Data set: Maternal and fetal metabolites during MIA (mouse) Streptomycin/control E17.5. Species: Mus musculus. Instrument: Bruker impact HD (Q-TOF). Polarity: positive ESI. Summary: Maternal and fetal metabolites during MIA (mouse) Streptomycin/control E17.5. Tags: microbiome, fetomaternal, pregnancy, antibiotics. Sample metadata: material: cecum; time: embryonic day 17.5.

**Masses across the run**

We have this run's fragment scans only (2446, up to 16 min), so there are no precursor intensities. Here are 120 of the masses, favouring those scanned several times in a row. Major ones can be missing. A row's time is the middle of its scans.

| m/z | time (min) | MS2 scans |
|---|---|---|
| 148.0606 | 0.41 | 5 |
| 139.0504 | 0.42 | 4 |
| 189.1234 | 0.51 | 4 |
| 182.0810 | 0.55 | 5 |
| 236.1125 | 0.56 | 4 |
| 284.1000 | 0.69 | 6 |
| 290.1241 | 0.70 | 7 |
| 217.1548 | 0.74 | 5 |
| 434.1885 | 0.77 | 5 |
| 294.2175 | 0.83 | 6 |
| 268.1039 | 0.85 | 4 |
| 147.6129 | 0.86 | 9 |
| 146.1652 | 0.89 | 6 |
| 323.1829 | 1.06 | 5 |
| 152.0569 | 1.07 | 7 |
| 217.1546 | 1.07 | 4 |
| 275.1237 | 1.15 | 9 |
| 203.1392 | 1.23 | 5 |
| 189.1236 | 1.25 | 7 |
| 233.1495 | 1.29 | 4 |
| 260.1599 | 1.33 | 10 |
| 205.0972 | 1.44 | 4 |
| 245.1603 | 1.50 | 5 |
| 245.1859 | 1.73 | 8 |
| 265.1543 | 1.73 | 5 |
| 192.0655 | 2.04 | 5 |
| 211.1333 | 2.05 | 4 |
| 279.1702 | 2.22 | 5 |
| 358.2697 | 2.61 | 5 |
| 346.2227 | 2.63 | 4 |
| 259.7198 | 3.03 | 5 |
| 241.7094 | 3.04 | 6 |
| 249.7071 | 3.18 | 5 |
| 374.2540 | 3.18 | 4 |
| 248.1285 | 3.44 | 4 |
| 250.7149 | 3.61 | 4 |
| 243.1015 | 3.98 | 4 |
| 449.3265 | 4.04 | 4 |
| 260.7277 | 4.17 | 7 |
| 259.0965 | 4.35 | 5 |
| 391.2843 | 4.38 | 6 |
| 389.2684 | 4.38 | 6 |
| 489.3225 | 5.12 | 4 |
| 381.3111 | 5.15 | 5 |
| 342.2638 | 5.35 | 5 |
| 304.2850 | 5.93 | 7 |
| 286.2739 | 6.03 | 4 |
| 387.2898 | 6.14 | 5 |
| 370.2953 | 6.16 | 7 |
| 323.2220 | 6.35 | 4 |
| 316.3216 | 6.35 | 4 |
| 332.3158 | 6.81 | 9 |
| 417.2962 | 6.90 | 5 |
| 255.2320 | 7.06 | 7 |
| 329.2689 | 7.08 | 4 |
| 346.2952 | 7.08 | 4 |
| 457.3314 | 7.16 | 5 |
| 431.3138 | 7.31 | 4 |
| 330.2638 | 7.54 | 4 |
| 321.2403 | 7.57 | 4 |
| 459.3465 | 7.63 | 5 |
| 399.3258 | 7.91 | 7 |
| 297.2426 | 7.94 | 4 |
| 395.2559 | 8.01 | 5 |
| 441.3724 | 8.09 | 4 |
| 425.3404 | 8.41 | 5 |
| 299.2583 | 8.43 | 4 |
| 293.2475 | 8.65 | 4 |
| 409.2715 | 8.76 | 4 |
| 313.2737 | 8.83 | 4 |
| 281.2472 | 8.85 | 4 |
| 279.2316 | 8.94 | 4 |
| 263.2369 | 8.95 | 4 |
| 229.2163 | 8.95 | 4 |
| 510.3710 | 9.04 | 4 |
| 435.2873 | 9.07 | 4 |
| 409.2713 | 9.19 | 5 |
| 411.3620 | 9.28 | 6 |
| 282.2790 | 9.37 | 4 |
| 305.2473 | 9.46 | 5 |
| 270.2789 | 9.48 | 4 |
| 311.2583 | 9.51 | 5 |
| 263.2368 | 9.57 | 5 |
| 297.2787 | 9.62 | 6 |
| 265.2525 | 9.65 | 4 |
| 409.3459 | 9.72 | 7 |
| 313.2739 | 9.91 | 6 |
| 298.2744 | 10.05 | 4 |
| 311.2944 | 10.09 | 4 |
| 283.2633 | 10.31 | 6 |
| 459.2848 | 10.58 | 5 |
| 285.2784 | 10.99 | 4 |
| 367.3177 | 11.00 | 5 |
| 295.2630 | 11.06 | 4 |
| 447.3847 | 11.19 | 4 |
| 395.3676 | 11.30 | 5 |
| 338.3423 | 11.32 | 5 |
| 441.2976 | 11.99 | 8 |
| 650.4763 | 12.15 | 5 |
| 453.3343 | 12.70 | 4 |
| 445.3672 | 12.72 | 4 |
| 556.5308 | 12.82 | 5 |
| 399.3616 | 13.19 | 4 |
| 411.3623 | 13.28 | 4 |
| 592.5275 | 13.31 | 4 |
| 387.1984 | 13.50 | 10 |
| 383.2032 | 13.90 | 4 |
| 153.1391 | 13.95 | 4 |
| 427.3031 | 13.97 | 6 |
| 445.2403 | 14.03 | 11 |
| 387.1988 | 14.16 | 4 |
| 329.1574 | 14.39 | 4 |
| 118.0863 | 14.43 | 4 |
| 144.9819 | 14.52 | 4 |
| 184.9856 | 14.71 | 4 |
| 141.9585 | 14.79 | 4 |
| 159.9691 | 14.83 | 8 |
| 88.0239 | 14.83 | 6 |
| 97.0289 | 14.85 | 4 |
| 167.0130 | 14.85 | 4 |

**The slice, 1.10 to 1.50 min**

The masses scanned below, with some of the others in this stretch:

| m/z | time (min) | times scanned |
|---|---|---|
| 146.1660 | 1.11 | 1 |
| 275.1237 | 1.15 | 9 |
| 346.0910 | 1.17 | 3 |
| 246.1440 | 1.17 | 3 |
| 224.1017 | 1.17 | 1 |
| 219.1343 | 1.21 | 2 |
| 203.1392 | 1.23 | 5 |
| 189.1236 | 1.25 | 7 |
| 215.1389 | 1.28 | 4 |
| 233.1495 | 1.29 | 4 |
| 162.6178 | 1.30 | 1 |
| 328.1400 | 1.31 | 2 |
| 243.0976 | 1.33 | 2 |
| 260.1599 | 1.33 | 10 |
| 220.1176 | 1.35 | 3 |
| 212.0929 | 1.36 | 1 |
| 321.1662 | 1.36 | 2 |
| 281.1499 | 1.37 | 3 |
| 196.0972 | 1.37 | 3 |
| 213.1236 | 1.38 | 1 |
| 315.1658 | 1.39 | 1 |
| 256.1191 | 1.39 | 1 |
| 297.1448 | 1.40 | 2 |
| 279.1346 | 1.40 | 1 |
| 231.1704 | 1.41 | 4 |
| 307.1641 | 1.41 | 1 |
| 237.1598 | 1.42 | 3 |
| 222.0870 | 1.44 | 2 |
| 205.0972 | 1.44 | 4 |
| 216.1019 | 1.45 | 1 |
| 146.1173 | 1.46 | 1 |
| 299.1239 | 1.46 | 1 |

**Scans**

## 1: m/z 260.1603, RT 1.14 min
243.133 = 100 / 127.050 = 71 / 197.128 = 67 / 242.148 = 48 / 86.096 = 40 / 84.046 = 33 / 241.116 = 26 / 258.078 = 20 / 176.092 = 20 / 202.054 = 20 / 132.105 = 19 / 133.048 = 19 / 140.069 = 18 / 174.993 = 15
Precursor loses NH3 to 243.133. Low-mass fragments fit 127.050 C5H7N2O2+, 86.096 C5H12N+. Often a marker: 86.096 (leucine or isoleucine immonium); isomers are possible. No confident formula. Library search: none.

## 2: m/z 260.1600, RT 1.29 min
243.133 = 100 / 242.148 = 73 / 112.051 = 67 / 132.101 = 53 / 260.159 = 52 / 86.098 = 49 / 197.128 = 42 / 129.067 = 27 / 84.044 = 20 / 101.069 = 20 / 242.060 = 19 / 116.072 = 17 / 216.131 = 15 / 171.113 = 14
Precursor loses NH3 to 243.133. Low-mass fragments fit 171.113 C8H15N2O2+. No confident formula. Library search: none.

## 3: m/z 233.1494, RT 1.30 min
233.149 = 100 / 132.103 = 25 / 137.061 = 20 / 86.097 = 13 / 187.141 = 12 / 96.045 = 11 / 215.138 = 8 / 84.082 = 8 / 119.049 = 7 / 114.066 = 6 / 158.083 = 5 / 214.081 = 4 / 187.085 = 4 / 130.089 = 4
Ion C10H21N2O4+, likely [M+H]+ of C10H20N2O4; structure open.

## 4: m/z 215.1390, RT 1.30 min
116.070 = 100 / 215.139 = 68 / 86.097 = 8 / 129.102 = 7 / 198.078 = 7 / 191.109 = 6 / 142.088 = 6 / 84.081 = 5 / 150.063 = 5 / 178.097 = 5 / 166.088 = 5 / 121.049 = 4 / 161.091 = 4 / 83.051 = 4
Appears at about the same time as scan 3, and together they fit one molecule, C10H20N2O4, as [M+H]+ there and [M+H-H2O]+ here. That would make the ion C10H19N2O3+.
Fragment ions: 84.081 C5H10N+ (loss of C5H9NO3) | 86.097 C5H12N+ (loss of C5H7NO3) | 116.070 C5H10NO2+ (loss of C5H9NO) | 129.102 C6H13N2O+ (loss of C4H6O2) | 215.139 C10H19N2O3+ precursor

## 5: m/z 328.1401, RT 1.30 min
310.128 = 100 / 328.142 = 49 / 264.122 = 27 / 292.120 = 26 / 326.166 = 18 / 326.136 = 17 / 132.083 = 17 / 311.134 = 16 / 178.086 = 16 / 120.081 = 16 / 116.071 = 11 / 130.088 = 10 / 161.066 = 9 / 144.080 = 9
Ion formula probably C15H22NO7+. Estimated probability 0.83.
Fragment ions: 116.071 C5H10NO2+ | 120.081 C8H10N+ | 144.080 C10H10N+ (loss of C5H12O7) | 178.086 C10H12NO2+ (loss of C5H10O5) | 310.128 C15H20NO6+ (loss of H2O) | 328.142 C15H22NO7+ precursor

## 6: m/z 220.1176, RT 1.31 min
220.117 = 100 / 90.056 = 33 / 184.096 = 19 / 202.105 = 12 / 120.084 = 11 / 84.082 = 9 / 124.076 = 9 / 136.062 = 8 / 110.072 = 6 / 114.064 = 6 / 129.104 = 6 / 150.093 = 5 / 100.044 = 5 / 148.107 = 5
[M+H]+ of C9H17NO5; best candidate, uncertain: pantothenic acid, CC(C)(CO)C(O)C(=O)NCCC(=O)O.

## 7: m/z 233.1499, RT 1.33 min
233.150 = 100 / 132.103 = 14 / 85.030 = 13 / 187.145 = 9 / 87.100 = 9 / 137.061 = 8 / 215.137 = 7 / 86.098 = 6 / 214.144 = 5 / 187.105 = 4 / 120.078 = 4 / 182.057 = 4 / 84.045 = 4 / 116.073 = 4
Ion formula probably C10H21N2O4+.

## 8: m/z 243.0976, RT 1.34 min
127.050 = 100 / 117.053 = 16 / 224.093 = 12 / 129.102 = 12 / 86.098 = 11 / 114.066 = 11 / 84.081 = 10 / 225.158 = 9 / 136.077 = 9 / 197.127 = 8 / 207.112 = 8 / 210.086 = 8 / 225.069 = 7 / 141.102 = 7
Ion formula probably C10H15N2O5+. Estimated probability 0.68.
Possible structures for C10H14N2O5 [M+H]+ (probability): Thymidine, Cc1cn(C2CC(O)C(CO)O2)c(=O)[nH]c1=O (0.26) | something else (0.74)
Fragment ions: 84.081 C5H10N+ (loss of C5H5NO5) | 127.050 C5H7N2O2+ (loss of C5H8O3) | 129.102 C6H13N2O+ (loss of C4H2O4) | 136.077 C8H10NO+ (loss of C2H5NO4) | 141.102 C7H13N2O+ (loss of C3H2O4)

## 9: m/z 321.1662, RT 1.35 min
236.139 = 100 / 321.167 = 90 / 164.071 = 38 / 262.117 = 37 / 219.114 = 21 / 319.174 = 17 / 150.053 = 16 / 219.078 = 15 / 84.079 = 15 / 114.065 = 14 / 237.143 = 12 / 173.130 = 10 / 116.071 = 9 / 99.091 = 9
Ion formula probably C13H25N2O7+. The call may need more than this one scan.

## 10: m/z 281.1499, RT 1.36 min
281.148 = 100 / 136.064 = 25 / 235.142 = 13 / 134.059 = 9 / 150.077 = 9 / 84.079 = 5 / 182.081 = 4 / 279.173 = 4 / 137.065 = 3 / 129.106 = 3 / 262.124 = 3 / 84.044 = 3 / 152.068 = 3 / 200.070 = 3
Ion formula probably C14H21N2O4+. A better scan would help confirm this.

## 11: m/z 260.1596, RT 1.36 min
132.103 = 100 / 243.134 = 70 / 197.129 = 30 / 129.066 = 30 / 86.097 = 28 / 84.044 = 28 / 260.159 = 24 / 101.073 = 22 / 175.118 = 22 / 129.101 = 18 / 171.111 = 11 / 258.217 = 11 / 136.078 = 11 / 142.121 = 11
Ion formula probably C11H22N3O4+. Estimated probability 0.88. Class: Carboxylic acids and derivatives.
Fragment ions: 84.044 C4H6NO+ (loss of C7H16N2O3) | 86.097 C5H12N+ (loss of C6H10N2O4) | 129.066 C5H9N2O2+ (loss of C6H13NO2) | 132.103 C6H14NO2+ (loss of C5H8N2O2) | 197.129 C10H17N2O2+ (loss of CH5NO2) | 243.134 C11H19N2O4+ (loss of NH3) | 260.159 C11H22N3O4+ precursor

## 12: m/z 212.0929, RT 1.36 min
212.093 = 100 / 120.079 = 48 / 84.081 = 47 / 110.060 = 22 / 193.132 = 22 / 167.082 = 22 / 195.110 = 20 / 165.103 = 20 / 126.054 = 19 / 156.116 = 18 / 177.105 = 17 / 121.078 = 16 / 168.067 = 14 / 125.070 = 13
Low-mass fragments fit 110.060 C6H8NO+, 84.081 C5H10N+. Often a marker: 84.081 (lysine or pipecolate immonium); isomers are possible. No confident formula. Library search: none.

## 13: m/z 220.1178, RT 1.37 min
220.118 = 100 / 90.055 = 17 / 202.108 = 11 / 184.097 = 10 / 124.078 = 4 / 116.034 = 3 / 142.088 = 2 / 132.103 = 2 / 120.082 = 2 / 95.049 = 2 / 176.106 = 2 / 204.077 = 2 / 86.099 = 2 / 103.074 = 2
Likely pantothenic acid, CC(C)(CO)C(O)C(=O)NCCC(=O)O (C9H17NO5, [M+H]+). Estimated probability 0.88. Class: Organooxygen compounds.
Possible structures for C9H17NO5 [M+H]+ (probability): pantothenic acid, CC(C)(CO)C(O)C(=O)NCCC(=O)O (0.88) | something else (0.12)
Fragment ions: 90.055 C3H8NO2+ (loss of C6H10O3) | 95.049 C6H7O+ | 103.074 C5H11O2+ (*C(O)C(C)(C)CO) | 116.034 C4H6NO3+ (*C(=O)NCCC(=O)O) | 132.103 C6H14NO2+ (loss of C3H4O3) | 184.097 C9H14NO3+ (loss of 2 H2O) | 202.108 C9H16NO4+ (loss of H2O) | 220.118 C9H18NO5+ precursor

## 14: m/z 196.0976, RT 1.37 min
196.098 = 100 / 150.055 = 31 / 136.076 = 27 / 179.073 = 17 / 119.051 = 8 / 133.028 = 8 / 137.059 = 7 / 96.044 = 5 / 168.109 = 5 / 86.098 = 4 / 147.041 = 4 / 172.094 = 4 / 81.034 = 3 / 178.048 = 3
The ion is C10H14NO3+. A better scan would help confirm this. Estimated probability 0.95.
Possible structures for C10H13NO3 [M+H]+ (probability): Tyrosine methyl ester, COC(=O)C(N)Cc1ccc(O)cc1 (0.32) | something else (0.68)
Fragment ions: 81.034 C5H5O+ (loss of C5H9NO2) | 96.044 C5H6NO+ (loss of C5H8O2) | 133.028 C8H5O2+ | 136.076 C8H10NO+ (loss of C2H4O2) | 137.059 C8H9O2+ (loss of C2H5NO) | 150.055 C8H8NO2+ (loss of C2H6O) | 196.098 C10H14NO3+ precursor

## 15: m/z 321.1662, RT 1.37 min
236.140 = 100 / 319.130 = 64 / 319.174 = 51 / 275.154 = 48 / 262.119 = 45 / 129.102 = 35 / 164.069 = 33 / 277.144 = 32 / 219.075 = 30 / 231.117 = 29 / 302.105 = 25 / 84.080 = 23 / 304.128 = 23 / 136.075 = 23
Low-mass fragments fit 129.102 C6H13N2O+. No confident formula. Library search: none.

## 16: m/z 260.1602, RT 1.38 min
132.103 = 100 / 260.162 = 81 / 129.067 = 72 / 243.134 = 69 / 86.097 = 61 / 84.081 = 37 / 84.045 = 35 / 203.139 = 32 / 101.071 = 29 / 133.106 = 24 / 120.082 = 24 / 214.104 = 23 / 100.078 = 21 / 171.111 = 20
Ion C11H22N3O4+, likely [M+H]+ of C11H21N3O4; structure open. Estimated probability 0.79.
Possible structures for C11H21N3O4 [M+H]+ (probability): Gln-Leu, CC(C)CC(NC(=O)C(N)CCC(N)=O)C(=O)O (0.07) | CC(C)CC(NC(=O)CCC(N)C(N)=O)C(=O)O (in silico) (0.05) | something else (0.88)
Fragment ions: 84.045 C4H6NO+ (loss of C7H16N2O3) | 84.081 C5H10N+ (loss of C6H12N2O4) | 86.097 C5H12N+ (loss of C6H10N2O4) | 101.071 C4H9N2O+ (loss of C7H13NO3) | 129.067 C5H9N2O2+ (loss of C6H13NO2) | 132.103 C6H14NO2+ (loss of C5H8N2O2) | 203.139 C9H19N2O3+ (loss of C2H3NO) | 243.134 C11H19N2O4+ (loss of NH3) | 260.162 C11H22N3O4+ precursor

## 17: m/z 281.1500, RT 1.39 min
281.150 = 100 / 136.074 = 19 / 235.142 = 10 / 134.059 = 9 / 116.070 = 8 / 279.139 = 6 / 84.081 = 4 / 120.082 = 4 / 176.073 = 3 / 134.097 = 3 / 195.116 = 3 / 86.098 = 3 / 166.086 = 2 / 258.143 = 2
Ion formula probably C14H21N2O4+. A better scan would help confirm this.

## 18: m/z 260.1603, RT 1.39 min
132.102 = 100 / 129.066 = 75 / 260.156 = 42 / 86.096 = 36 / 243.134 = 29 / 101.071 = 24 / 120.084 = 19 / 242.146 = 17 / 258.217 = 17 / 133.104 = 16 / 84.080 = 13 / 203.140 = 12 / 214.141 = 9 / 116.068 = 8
Ion C11H22N3O4+, likely [M+H]+ of C11H21N3O4; structure open. Estimated probability 0.84. Class: Carboxylic acids and derivatives.
Fragment ions: 84.080 C5H10N+ (loss of C6H12N2O4) | 86.096 C5H12N+ (loss of C6H10N2O4) | 101.071 C4H9N2O+ (loss of C7H13NO3) | 129.066 C5H9N2O2+ (loss of C6H13NO2) | 132.102 C6H14NO2+ (loss of C5H8N2O2) | 203.140 C9H19N2O3+ (loss of C2H3NO) | 243.134 C11H19N2O4+ (loss of NH3)

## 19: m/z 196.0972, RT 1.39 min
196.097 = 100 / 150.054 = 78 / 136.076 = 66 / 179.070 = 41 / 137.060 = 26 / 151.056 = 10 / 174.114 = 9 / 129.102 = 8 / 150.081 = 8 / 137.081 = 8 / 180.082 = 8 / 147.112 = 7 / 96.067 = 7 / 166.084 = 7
Ion C10H14NO3+, likely [M+H]+ of C10H13NO3; structure open. Estimated probability 0.73.
Possible structures for C10H13NO3 [M+H]+ (probability): Tyrosine methyl ester, COC(=O)C(N)Cc1ccc(O)cc1 (0.35) | something else (0.65)
Fragment ions: 136.076 C8H10NO+ (loss of C2H4O2) | 137.060 C8H9O2+ (loss of C2H5NO) | 150.054 C8H8NO2+ (loss of C2H6O) | 179.070 C10H11O3+ (loss of NH3) | 196.097 C10H14NO3+ precursor

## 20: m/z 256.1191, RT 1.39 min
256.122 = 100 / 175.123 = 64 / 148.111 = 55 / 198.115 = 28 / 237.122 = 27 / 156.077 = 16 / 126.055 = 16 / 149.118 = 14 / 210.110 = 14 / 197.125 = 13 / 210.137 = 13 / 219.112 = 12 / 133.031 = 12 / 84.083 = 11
No confident formula. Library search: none.

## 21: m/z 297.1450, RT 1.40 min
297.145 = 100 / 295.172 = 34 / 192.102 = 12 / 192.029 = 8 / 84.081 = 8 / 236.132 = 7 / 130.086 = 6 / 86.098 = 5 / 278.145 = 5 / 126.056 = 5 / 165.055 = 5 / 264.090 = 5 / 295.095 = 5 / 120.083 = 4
Ion formula probably C14H21N2O5+. Another ion of the same compound would help confirm this.

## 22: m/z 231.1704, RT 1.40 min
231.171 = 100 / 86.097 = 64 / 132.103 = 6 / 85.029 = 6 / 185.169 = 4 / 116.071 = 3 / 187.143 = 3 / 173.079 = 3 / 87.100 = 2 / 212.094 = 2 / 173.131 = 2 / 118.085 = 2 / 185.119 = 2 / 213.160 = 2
Ion C11H23N2O3+, likely [M+H]+ of C11H22N2O3; structure open. Estimated probability 0.89. Class: Carboxylic acids and derivatives. A better scan would help confirm this.
Possible structures for C11H22N2O3 [M+H]+ (probability): H-Ile-Val-OH, CCC(C)C(N)C(=O)NC(C(=O)O)C(C)C (0.09) | Leucylvaline, CC(C)CC(N)C(=O)NC(C(=O)O)C(C)C (0.04) | something else (0.87)
Fragment ions: 85.029 C4H5O2+ (loss of C7H18N2O) | 86.097 C5H12N+ (loss of C6H11NO3) | 116.071 C5H10NO2+ (loss of C6H13NO) | 132.103 C6H14NO2+ (loss of C5H9NO) | 231.171 C11H23N2O3+ precursor

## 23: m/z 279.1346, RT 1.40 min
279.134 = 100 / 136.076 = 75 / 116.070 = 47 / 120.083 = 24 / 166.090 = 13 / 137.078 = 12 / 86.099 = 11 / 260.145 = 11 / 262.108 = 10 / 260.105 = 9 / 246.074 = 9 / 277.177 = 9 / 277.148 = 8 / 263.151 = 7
Ion C14H19N2O4+, likely [M+H]+ of C14H18N2O4; structure open. Estimated probability 0.82. Class: Carboxylic acids and derivatives.
Possible structures for C14H18N2O4 [M+H]+ (probability): tyrosyl-proline, NC(Cc1ccc(O)cc1)C(=O)N1CCCC1C(=O)O (0.10) | something else (0.90)
Fragment ions: 116.070 C5H10NO2+ (loss of C9H9NO2) | 136.076 C8H10NO+ (loss of C6H9NO3) | 262.108 C14H16NO4+ (loss of NH3) | 279.134 C14H19N2O4+ precursor

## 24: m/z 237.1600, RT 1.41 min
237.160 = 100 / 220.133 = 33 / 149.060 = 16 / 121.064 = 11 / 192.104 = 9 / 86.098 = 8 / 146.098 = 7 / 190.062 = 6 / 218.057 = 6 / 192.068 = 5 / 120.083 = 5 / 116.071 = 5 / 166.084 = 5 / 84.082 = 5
Ion formula probably C13H21N2O2+.

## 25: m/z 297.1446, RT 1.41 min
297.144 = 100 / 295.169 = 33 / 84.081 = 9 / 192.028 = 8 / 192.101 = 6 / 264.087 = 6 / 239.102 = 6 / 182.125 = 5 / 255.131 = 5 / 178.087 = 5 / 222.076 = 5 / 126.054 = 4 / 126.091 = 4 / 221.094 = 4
Ion formula probably C14H21N2O5+. Another ion of the same compound would help confirm this.

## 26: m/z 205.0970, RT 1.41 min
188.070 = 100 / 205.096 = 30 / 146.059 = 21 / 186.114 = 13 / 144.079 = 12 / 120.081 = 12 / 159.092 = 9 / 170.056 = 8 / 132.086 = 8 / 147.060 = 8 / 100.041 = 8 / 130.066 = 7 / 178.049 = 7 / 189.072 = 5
Ion C11H13N2O2+, likely [M+H]+ of C11H12N2O2; structure open. Estimated probability 0.97.
Possible structures for C11H12N2O2 [M+H]+ (probability): 2-(1H-indol-3-ylmethylamino)acetic acid, O=C(O)CNCc1c[nH]c2ccccc12 (0.43) | Tryptophan, NC(Cc1c[nH]c2ccccc12)C(=O)O (0.15) | something else (0.42)
Fragment ions: 120.081 C8H10N+ (loss of C3H3NO2) | 130.066 C9H8N+ (loss of C2H5NO2) | 146.059 C9H8NO+ (loss of C2H5NO) | 159.092 C10H11N2+ (loss of CH2O2) | 188.070 C11H10NO2+ (loss of NH3) | 205.096 C11H13N2O2+ precursor

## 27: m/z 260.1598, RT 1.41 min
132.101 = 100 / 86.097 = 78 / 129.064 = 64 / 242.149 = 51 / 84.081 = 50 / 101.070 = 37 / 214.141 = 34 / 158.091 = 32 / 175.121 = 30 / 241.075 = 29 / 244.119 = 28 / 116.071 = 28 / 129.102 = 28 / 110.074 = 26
The ion is C11H22N3O4+. A better scan would help confirm this.

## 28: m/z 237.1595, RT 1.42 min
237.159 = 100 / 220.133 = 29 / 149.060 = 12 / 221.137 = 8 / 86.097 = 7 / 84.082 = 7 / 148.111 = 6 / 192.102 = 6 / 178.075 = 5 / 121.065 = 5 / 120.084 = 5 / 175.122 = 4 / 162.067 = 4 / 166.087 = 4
The ion is C13H21N2O2+. Estimated probability 0.98.
Fragment ions: 86.097 C5H12N+ (loss of C8H9NO2) | 121.065 C8H9O+ (loss of C5H12N2O) | 148.111 C10H14N+ (loss of C3H7NO2) | 149.060 C9H9O2+ (loss of C4H12N2) | 175.122 C11H15N2+ (loss of C2H6O2) | 192.102 C11H14NO2+ (loss of C2H7N) | 220.133 C13H18NO2+ (loss of NH3) | 237.159 C13H21N2O2+ precursor

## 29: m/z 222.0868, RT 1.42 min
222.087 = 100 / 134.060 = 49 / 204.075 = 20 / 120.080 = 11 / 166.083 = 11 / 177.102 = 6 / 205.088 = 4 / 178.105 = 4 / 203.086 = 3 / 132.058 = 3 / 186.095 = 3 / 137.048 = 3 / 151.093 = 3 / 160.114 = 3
Ion formula probably C10H12N3O3+. Estimated probability 0.57.
Possible structures for C10H11N3O3 [M+H]+ (probability): phorbatopsin B, NC1=NC(=O)C(C(O)c2ccc(O)cc2)N1 (0.21) | something else (0.79)
Fragment ions: 120.080 C8H10N+ (loss of C2H2N2O3) | 134.060 C8H8NO+ (loss of C2H4N2O2) | 222.087 C10H12N3O3+ precursor

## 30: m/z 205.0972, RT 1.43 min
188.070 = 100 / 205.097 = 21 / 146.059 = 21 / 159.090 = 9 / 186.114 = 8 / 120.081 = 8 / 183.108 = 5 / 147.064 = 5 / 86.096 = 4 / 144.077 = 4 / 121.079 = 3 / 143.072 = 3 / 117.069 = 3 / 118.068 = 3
Ion C11H13N2O2+, likely [M+H]+ of C11H12N2O2; structure open. A better scan would help confirm this. Estimated probability 0.84.
Possible structures for C11H12N2O2 [M+H]+ (probability): Tryptophan, NC(Cc1c[nH]c2ccccc12)C(=O)O (0.23) | something else (0.77)
Fragment ions: 120.081 C8H10N+ (loss of C3H3NO2) | 146.059 C9H8NO+ (loss of C2H5NO) | 188.070 C11H10NO2+ (loss of NH3) | 205.097 C11H13N2O2+ precursor

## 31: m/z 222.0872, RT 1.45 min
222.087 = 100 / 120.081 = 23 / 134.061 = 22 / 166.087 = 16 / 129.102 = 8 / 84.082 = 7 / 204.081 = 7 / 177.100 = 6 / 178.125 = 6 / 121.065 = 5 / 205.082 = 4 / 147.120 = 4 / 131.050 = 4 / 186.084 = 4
Ion C10H12N3O3+, likely [M+H]+ of C10H11N3O3; structure open.

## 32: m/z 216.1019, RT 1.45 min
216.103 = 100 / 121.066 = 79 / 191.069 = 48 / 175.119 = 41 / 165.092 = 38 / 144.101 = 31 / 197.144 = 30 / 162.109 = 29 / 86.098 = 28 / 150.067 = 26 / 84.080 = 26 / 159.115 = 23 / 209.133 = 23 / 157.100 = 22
Ion C13H14NO2+, likely [M+H]+ of C13H13NO2; structure open. Much of the strong signal is not assigned to this ion.

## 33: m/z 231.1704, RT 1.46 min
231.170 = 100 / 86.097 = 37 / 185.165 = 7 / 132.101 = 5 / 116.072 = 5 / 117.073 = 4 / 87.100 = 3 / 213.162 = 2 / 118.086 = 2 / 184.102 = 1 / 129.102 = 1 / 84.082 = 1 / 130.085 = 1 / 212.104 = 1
Ion C11H23N2O3+, likely [M+H]+ of C11H22N2O3; structure open. Estimated probability 0.89. Class: Carboxylic acids and derivatives. A better scan would help confirm this.
Possible structures for C11H22N2O3 [M+H]+ (probability): H-Ile-Val-OH, CCC(C)C(N)C(=O)NC(C(=O)O)C(C)C (0.09) | Leucylvaline, CC(C)CC(N)C(=O)NC(C(=O)O)C(C)C (0.04) | something else (0.87)
Fragment ions: 86.097 C5H12N+ (loss of C6H11NO3) | 118.086 C5H12NO2+ (loss of C6H11NO) | 132.101 C6H14NO2+ (loss of C5H9NO) | 185.165 C10H21N2O+ (loss of CH2O2) | 231.170 C11H23N2O3+ precursor

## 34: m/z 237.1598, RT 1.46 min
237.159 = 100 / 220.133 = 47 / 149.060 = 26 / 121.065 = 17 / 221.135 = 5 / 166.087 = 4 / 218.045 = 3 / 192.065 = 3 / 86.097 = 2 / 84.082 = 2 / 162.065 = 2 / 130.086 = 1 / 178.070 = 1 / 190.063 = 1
Ion C13H21N2O2+, likely [M+H]+ of C13H20N2O2; structure open. Estimated probability 0.83.
Possible structures for C13H20N2O2 [M+H]+ (probability): N-(4-aminobutyl)-3-(2-hydroxyphenyl)propanamide, NCCCCNC(=O)CCc1ccccc1O (0.31) | N-(4-aminobutyl)-3-(4-hydroxyphenyl)propanimidic acid, NCCCCNC(=O)CCc1ccc(O)cc1 (0.09) | something else (0.60)
Fragment ions: 84.082 C5H10N+ (loss of C8H11NO2) | 86.097 C5H12N+ (loss of C8H9NO2) | 121.065 C8H9O+ (loss of C5H12N2O) | 149.060 C9H9O2+ (loss of C4H12N2) | 166.087 C9H12NO2+ (loss of C4H9N) | 220.133 C13H18NO2+ (loss of NH3) | 237.159 C13H21N2O2+ precursor

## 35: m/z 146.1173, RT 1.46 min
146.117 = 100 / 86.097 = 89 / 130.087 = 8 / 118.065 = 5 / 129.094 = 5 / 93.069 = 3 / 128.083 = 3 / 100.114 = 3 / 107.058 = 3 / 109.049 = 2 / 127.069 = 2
The ion is C7H16NO2+. Estimated probability 1.00. Class: Carboxylic acids and derivatives.
Fragment ions: 86.097 C5H12N+ (loss of C2H4O2) | 130.087 C6H12NO2+ (loss of CH4) | 146.117 C7H16NO2+ precursor

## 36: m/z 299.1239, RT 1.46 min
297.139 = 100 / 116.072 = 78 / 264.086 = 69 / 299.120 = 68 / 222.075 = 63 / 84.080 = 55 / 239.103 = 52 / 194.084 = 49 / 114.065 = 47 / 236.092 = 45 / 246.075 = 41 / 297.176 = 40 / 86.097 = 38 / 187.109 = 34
Precursor loses C2H4O2 to 239.103. Low-mass fragments fit 86.097 C5H12N+, 84.080 C5H10N+. Often a marker: 86.097 (leucine or isoleucine immonium), 84.080 (lysine or pipecolate immonium); isomers are possible. No confident formula. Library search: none.

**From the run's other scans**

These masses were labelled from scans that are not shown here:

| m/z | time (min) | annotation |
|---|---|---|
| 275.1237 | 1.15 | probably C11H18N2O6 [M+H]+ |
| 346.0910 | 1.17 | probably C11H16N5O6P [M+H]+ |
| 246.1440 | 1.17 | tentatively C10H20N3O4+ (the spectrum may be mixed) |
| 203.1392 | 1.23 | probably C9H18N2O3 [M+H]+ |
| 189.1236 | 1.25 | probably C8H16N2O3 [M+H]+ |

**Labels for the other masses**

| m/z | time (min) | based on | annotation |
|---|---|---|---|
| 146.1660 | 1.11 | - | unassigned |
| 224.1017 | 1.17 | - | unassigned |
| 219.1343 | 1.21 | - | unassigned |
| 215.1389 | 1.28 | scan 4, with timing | probably [M+H-H2O]+ of the molecule that gives 233.1495 (C10H20N2O4) |
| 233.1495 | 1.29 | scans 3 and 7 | probably C10H20N2O4 [M+H]+ |
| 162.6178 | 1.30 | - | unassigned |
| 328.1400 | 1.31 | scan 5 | tentatively C15H22NO7+ |
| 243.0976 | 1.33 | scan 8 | tentatively C10H15N2O5+ |
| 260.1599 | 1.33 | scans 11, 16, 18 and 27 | probably C11H21N3O4 [M+H]+ |
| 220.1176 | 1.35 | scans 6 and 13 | likely pantothenic acid, C9H17NO5 [M+H]+ |
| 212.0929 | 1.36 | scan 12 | unassigned |
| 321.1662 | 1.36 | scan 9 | tentatively C13H25N2O7+ |
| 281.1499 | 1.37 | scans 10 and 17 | tentatively C14H21N2O4+ |
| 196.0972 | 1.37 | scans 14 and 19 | probably C10H13NO3 [M+H]+ |
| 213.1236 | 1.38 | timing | probably [M+NH4]+ of the molecule that gives 196.0972 (C10H13NO3) |
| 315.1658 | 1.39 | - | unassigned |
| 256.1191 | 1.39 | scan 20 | unassigned |
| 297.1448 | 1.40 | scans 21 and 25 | tentatively C14H21N2O5+ |
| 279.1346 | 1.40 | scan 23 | probably C14H18N2O4 [M+H]+ |
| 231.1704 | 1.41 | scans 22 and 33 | probably C11H22N2O3 [M+H]+ |
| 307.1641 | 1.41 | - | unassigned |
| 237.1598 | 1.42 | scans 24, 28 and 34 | probably C13H20N2O2 [M+H]+ |
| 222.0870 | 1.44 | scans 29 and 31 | probably C10H11N3O3 [M+H]+ |
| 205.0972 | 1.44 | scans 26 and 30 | probably C11H12N2O2 [M+H]+ |
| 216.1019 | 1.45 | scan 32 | probably C13H13NO2 [M+H]+ (the spectrum may be mixed) |
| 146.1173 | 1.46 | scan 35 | C7H16NO2+ |
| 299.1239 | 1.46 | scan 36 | unassigned |

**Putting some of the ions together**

- At 1.29 min, 2 masses probably come from one molecule, C10H20N2O4: 233.1495 [M+H]+ and 215.1389 [M+H-H2O]+.
- At 1.37 min, 2 masses probably come from one molecule, C10H13NO3: 196.0972 [M+H]+ and 213.1236 [M+NH4]+.